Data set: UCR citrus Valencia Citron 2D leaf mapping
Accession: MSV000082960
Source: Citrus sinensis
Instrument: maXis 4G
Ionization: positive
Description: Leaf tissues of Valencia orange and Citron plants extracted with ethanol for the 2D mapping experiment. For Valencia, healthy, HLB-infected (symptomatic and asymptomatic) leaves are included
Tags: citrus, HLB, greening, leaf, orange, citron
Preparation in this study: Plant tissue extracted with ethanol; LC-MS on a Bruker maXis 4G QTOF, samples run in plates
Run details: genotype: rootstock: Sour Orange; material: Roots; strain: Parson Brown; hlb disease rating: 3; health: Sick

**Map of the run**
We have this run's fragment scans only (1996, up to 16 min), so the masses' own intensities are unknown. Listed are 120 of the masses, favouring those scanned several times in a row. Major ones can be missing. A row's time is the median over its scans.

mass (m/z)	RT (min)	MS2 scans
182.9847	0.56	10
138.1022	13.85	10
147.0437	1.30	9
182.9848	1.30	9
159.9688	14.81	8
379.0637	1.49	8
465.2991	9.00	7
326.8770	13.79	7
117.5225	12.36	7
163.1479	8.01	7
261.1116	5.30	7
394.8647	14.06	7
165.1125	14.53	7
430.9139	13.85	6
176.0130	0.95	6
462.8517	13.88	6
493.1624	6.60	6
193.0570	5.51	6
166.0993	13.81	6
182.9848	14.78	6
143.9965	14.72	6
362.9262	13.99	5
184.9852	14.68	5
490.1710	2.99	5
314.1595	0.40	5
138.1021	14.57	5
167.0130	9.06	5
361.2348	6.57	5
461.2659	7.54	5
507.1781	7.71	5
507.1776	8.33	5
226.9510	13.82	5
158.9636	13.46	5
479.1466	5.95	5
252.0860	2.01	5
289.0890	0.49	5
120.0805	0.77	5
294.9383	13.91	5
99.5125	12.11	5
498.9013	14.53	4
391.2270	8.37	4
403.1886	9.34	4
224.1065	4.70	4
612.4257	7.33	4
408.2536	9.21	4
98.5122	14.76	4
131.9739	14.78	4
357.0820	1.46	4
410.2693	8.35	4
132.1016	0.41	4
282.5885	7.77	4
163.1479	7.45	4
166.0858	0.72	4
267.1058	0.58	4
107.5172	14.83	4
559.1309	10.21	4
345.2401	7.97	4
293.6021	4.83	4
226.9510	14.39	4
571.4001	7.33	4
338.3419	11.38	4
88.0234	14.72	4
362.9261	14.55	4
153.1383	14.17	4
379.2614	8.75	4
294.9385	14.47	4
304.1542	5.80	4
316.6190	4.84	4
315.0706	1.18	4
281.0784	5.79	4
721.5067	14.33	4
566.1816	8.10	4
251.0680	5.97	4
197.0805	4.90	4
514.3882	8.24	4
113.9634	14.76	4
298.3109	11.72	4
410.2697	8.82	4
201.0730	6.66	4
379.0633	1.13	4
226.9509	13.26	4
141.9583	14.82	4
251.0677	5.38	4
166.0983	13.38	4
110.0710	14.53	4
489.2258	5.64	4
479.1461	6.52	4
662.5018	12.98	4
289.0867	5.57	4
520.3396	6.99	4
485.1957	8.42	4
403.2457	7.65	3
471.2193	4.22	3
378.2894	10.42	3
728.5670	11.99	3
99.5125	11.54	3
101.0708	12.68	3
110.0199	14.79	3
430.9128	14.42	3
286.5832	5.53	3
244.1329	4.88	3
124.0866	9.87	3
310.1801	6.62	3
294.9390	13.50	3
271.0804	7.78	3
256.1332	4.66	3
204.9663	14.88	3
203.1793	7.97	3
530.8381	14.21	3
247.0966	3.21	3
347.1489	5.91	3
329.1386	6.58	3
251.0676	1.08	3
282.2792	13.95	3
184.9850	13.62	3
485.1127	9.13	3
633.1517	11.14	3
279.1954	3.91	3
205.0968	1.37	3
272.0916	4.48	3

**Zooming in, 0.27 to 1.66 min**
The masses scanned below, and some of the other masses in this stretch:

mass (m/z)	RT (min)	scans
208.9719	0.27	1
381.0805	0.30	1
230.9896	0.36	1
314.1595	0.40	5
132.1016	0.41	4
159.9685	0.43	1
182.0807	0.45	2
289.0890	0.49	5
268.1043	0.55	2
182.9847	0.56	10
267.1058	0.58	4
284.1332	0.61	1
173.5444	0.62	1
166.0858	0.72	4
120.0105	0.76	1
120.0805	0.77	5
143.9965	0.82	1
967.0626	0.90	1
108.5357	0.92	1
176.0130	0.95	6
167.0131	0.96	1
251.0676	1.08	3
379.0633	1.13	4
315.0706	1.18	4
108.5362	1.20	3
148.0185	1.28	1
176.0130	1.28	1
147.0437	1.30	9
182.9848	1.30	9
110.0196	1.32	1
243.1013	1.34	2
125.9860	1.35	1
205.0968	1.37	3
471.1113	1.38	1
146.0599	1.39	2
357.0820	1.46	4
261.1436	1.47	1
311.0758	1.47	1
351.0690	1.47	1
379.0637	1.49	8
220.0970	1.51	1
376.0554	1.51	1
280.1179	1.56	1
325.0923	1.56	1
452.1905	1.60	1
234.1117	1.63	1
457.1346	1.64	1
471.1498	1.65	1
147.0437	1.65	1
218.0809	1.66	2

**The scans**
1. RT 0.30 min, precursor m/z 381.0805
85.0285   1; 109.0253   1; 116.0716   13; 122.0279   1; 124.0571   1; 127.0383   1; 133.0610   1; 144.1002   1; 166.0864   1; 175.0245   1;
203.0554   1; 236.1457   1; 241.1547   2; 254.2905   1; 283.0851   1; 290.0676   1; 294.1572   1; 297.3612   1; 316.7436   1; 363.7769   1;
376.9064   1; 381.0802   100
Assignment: Best ion formula, uncertain: C12H22KO11+. This ion alone may not settle the call.

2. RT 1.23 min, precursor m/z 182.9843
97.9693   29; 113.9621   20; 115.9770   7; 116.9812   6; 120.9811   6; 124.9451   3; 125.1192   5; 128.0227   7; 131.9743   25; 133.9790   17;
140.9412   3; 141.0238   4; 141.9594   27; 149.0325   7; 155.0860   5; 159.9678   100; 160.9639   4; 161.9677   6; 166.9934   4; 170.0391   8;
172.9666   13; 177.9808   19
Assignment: Reads as inorganic or metal-containing ion.

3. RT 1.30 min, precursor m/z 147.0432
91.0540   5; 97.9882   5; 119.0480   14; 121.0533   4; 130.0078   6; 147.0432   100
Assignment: Best ion formula, uncertain: C9H7O2+.
Fragment ions: 91.0540 C7H7+ (loss of C2O2); 119.0480 C8H7O+ (loss of CO); 147.0432 C9H7O2+ precursor

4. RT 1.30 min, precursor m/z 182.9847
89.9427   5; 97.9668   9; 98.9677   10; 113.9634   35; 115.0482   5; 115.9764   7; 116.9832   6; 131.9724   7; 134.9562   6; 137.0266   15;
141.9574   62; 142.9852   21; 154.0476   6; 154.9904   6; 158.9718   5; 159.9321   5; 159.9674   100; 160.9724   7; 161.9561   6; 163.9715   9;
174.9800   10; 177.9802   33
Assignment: Reads as inorganic or metal-containing ion.

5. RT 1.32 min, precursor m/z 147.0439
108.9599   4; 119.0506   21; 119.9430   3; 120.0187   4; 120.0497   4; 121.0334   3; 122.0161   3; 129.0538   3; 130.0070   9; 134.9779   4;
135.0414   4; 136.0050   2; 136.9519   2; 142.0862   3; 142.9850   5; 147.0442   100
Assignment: Best ion formula, uncertain: C9H7O2+.

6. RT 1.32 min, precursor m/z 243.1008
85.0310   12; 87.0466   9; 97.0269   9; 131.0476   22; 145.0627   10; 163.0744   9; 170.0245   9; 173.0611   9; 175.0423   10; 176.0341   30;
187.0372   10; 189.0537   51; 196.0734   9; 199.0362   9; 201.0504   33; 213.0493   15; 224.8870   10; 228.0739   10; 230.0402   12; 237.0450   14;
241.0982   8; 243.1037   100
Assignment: The ion is C15H15O3+.

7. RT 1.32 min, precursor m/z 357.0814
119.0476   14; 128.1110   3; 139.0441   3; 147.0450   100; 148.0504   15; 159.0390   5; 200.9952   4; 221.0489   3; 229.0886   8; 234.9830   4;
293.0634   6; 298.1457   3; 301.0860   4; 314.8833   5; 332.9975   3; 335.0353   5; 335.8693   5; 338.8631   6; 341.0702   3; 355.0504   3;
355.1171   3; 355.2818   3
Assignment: Best ion formula, uncertain: C15H17O10+. This ion alone may not settle the call.
Fragment ions: 119.0476 C8H7O+; 147.0450 C9H7O2+; 293.0634 C14H13O7+ (loss of CH2O2 + H2O)

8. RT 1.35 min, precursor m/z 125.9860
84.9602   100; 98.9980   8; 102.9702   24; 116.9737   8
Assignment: Likely calcium adduct ion: CaC3H4NO2+. A better scan would help confirm this.

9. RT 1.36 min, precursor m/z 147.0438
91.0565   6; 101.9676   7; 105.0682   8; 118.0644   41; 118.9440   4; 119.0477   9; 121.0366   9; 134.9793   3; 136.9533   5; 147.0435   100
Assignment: The ion is C9H7O2+. A better scan would help confirm this.

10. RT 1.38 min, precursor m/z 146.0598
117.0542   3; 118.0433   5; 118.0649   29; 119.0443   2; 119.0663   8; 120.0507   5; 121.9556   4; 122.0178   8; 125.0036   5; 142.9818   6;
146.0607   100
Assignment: The ion is C9H8NO+. Possibly formed in the source.

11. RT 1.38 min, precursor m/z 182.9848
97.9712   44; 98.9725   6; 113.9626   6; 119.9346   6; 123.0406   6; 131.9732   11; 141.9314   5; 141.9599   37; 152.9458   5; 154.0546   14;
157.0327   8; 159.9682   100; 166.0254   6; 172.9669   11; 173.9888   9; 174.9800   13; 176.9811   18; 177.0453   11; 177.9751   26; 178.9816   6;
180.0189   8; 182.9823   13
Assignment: Reads as inorganic or metal-containing ion.

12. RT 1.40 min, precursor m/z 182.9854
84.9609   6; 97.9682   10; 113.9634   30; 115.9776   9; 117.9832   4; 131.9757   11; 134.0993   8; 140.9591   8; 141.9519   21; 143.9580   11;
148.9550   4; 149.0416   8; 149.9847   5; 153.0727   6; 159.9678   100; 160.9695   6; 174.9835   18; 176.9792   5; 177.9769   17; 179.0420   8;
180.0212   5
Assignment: Reads as inorganic or metal-containing ion.

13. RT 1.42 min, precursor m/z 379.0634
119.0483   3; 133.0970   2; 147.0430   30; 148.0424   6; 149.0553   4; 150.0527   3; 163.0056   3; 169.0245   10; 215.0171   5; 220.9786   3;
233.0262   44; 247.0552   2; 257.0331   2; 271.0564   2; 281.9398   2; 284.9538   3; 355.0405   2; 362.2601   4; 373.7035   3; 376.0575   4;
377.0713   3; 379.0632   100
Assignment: Best ion formula, uncertain: C15H16NaO10+.
Fragment ions: 119.0483 C8H7O+; 169.0245 C9H6NaO2+; 233.0262 C6H10NaO8+ (loss of C9H6O2); 247.0552 C11H12NaO5+ (loss of C4H4O5); 271.0564 C13H12NaO5+ (loss of C2H4O5); 379.0632 C15H16NaO10+ precursor
Candidates for C15H16O10 [M+Na]+, with the chance of each: Coumaroyl + C6H9O8, O=C(C=Cc1ccc(O)cc1)OC(C(=O)O)C(O)C(O)C(O)C(=O)O 0.18; none of these 0.82

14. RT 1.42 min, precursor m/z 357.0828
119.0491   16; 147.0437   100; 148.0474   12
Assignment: C15H17O10+; most likely C15H16O10 as [M+H]+. No structure assigned. This ion alone may not settle the call.
Fragment ions: 119.0491 C8H7O+; 147.0437 C9H7O2+

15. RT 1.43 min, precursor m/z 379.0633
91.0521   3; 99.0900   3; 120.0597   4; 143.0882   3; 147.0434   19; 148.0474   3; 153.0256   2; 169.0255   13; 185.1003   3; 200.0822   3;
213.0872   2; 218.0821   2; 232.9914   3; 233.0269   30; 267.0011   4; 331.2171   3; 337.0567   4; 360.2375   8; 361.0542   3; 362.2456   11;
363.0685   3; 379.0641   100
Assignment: Comes out with scan 14, and the two masses fit one molecule, C15H16O10, as [M+H]+ there and [M+Na]+ here. [M+Na]+ of C15H16O10; a weak lead is Coumaroyl + C6H9O8, O=C(C=Cc1ccc(O)cc1)OC(C(=O)O)C(O)C(O)C(O)C(=O)O or something close to it. A better scan would help confirm this.
Fragment ions: 147.0434 C9H7O2+; 169.0255 C9H6NaO2+; 213.0872 C12H14NaO2+ (loss of C3H2O8); 337.0567 C15H13O9+; 361.0542 C15H14NaO9+ (loss of H2O); 379.0641 C15H16NaO10+ precursor
Candidates for C15H16O10 [M+Na]+, with the chance of each: Coumaroyl + C6H9O8, O=C(C=Cc1ccc(O)cc1)OC(C(=O)O)C(O)C(O)C(O)C(=O)O 0.15; none of these 0.85

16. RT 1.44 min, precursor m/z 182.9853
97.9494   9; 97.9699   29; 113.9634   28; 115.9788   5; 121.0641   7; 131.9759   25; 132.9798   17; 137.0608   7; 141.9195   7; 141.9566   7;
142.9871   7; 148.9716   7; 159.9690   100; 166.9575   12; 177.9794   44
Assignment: Reads as inorganic or metal-containing ion.

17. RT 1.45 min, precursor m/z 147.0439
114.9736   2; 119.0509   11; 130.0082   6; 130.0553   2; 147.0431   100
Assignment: The ion is C9H7O2+. A better scan would help confirm this.

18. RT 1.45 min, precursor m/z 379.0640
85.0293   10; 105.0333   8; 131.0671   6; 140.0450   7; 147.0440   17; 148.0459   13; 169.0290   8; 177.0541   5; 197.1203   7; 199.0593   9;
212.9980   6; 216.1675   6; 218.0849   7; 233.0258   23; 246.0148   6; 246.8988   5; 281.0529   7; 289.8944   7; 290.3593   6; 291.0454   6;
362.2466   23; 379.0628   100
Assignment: Comes out with scan 14, and the two masses fit one molecule, C15H16O10, as [M+H]+ there and [M+Na]+ here. That would make the ion C15H16NaO10+.

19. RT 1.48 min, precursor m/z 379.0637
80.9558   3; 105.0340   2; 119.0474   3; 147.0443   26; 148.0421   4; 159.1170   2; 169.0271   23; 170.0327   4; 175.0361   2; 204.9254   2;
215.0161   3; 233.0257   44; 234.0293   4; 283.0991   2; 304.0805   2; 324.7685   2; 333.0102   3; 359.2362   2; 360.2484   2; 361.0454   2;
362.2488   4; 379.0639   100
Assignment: Comes out with scan 14, and the two masses fit one molecule, C15H16O10, as [M+H]+ there and [M+Na]+ here. Tentatively Coumaroyl + C6H9O8, O=C(C=Cc1ccc(O)cc1)OC(C(=O)O)C(O)C(O)C(O)C(=O)O (C15H16O10, [M+Na]+).
Fragment ions: 105.0340 C7H5O+; 119.0474 C6H8NaO+; 147.0443 C9H7O2+; 175.0361 C8H8NaO3+; 215.0161 C6H8NaO7+ (loss of C9H8O3); 233.0257 C6H10NaO8+ (loss of C9H6O2); 379.0639 C15H16NaO10+ precursor
Candidates for C15H16O10 [M+Na]+, with the chance of each: Coumaroyl + C6H9O8, O=C(C=Cc1ccc(O)cc1)OC(C(=O)O)C(O)C(O)C(O)C(=O)O 0.61; none of these 0.39

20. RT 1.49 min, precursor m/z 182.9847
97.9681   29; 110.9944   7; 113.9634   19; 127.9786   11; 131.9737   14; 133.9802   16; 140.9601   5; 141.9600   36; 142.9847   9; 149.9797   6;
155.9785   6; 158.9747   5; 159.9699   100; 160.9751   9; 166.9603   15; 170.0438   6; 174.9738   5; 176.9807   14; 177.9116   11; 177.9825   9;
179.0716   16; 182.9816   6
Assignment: Reads as inorganic or metal-containing ion.

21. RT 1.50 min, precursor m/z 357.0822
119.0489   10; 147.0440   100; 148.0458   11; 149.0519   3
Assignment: Comes out with scan 15, and together they fit one molecule, C15H16O10, as [M+Na]+ there and [M+H]+ here. [M+H]+ of C15H16O10; a weak lead is Coumaroyl + C6H9O8, O=C(C=Cc1ccc(O)cc1)OC(C(=O)O)C(O)C(O)C(O)C(=O)O or something close to it. This ion alone may not settle the call.
Fragment ions: 119.0489 C8H7O+; 147.0440 C9H7O2+

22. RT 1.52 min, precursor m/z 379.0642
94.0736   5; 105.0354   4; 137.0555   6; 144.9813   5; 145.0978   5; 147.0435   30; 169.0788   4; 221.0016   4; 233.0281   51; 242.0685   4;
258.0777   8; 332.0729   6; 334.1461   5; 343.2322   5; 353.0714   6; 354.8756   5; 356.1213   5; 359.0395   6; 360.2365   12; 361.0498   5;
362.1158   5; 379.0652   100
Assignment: Elutes with scan 14, and together they fit one molecule, C15H16O10, as [M+H]+ there and [M+Na]+ here. [M+Na]+ of C15H16O10; a weak lead is Coumaroyl + C6H9O8, O=C(C=Cc1ccc(O)cc1)OC(C(=O)O)C(O)C(O)C(O)C(=O)O or something close to it. A better scan would help confirm this.
Fragment ions: 147.0435 C9H7O2+; 361.0498 C15H14NaO9+ (loss of H2O); 379.0652 C15H16NaO10+ precursor
Candidates for C15H16O10 [M+Na]+, with the chance of each: Coumaroyl + C6H9O8, O=C(C=Cc1ccc(O)cc1)OC(C(=O)O)C(O)C(O)C(O)C(=O)O 0.22; none of these 0.78

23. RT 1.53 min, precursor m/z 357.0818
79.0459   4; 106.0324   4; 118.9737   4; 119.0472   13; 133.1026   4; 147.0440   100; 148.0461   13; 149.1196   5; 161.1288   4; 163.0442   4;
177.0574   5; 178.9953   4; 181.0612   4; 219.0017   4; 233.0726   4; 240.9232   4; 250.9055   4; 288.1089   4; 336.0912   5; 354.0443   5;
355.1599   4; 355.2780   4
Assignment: Comes out with scan 15, and together they fit one molecule, C15H16O10, as [M+Na]+ there and [M+H]+ here. [M+H]+ of C15H16O10, probably Coumaroyl + C6H9O8, O=C(C=Cc1ccc(O)cc1)OC(C(=O)O)C(O)C(O)C(O)C(=O)O. A better scan would help confirm this.
Fragment ions: 147.0440 C9H7O2+ coumaroyl acylium
Candidates for C15H16O10 [M+H]+, with the chance of each: Coumaroyl + C6H9O8, O=C(C=Cc1ccc(O)cc1)OC(C(=O)O)C(O)C(O)C(O)C(=O)O 0.75; none of these 0.25

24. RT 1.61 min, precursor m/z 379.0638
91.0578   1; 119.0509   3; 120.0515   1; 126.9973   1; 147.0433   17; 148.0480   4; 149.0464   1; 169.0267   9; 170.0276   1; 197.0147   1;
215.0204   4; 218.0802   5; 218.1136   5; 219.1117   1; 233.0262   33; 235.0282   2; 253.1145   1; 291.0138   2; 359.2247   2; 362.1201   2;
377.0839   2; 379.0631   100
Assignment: Comes out with scan 23, and together they fit one molecule, C15H16O10, as [M+H]+ there and [M+Na]+ here. Tentatively Coumaroyl + C6H9O8, O=C(C=Cc1ccc(O)cc1)OC(C(=O)O)C(O)C(O)C(O)C(=O)O (C15H16O10, [M+Na]+).
Fragment ions: 147.0433 C9H7O2+; 215.0204 C8H7O7+ (loss of C7H9NaO3); 233.0262 C6H10NaO8+ (loss of C9H6O2); 291.0138 C13H7O8+; 379.0631 C15H16NaO10+ precursor
Candidates for C15H16O10 [M+Na]+, with the chance of each: Coumaroyl + C6H9O8, O=C(C=Cc1ccc(O)cc1)OC(C(=O)O)C(O)C(O)C(O)C(=O)O 0.62; none of these 0.38

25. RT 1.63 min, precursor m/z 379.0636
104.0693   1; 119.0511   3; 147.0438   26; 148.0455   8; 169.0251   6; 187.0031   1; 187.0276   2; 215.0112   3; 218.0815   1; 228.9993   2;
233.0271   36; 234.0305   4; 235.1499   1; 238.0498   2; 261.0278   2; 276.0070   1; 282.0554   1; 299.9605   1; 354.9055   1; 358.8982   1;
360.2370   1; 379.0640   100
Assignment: Elutes with scan 23, and the two masses fit one molecule, C15H16O10, as [M+H]+ there and [M+Na]+ here. Tentatively Coumaroyl + C6H9O8, O=C(C=Cc1ccc(O)cc1)OC(C(=O)O)C(O)C(O)C(O)C(=O)O (C15H16O10, [M+Na]+).
Fragment ions: 147.0438 C9H7O2+; 169.0251 C9H6NaO2+; 228.9993 C8H5O8+ (loss of C7H11NaO2); 379.0640 C15H16NaO10+ precursor
Candidates for C15H16O10 [M+Na]+, with the chance of each: Coumaroyl + C6H9O8, O=C(C=Cc1ccc(O)cc1)OC(C(=O)O)C(O)C(O)C(O)C(=O)O 0.62; none of these 0.38

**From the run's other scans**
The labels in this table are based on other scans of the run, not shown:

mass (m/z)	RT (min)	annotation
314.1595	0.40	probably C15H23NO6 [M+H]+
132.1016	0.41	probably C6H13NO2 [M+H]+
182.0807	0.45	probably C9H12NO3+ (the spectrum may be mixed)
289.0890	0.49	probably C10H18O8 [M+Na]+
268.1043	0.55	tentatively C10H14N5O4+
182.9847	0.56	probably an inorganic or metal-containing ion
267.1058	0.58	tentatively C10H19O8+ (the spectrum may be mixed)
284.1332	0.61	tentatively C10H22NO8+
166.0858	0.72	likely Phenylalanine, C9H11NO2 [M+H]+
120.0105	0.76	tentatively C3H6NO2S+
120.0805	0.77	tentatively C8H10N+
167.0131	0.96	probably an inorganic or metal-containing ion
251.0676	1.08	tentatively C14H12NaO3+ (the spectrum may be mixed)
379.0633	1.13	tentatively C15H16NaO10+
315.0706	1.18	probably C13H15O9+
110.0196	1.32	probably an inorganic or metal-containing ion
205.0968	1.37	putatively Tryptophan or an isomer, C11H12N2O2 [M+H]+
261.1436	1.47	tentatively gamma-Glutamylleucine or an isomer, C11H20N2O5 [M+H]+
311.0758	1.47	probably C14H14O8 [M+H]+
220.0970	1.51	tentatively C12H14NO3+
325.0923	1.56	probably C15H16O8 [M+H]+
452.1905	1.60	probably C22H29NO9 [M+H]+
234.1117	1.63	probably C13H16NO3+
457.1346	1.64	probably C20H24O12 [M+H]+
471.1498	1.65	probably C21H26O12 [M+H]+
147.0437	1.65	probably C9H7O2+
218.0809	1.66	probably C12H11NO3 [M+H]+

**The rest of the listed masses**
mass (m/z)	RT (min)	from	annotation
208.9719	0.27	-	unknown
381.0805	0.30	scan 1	tentatively C12H22KO11+
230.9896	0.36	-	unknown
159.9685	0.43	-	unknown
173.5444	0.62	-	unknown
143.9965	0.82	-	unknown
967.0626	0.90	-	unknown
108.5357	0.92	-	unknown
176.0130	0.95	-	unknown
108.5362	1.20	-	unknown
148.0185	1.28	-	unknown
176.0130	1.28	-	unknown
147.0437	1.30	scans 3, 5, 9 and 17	tentatively C9H7O2+
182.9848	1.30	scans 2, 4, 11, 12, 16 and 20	probably an inorganic or metal-containing ion
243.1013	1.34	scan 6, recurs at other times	probably C15H15O3+ (perhaps background, or a peak's tail)
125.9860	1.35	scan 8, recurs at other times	probably a calcium adduct ion (perhaps background, or a peak's tail)
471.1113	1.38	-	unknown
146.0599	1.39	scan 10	probably C9H8NO+
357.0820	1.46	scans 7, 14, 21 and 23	likely Coumaroyl + C6H9O8, C15H16O10 [M+H]+
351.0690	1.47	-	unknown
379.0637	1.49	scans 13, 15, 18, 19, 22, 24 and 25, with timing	probably [M+Na]+ of the molecule that gives 357.0820 (likely Coumaroyl + C6H9O8)
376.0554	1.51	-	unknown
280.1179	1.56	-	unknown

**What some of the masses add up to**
- At 1.46 min, 2 masses probably come from one molecule, likely Coumaroyl + C6H9O8 (C15H16O10): 357.0820 [M+H]+ and 379.0637 [M+Na]+.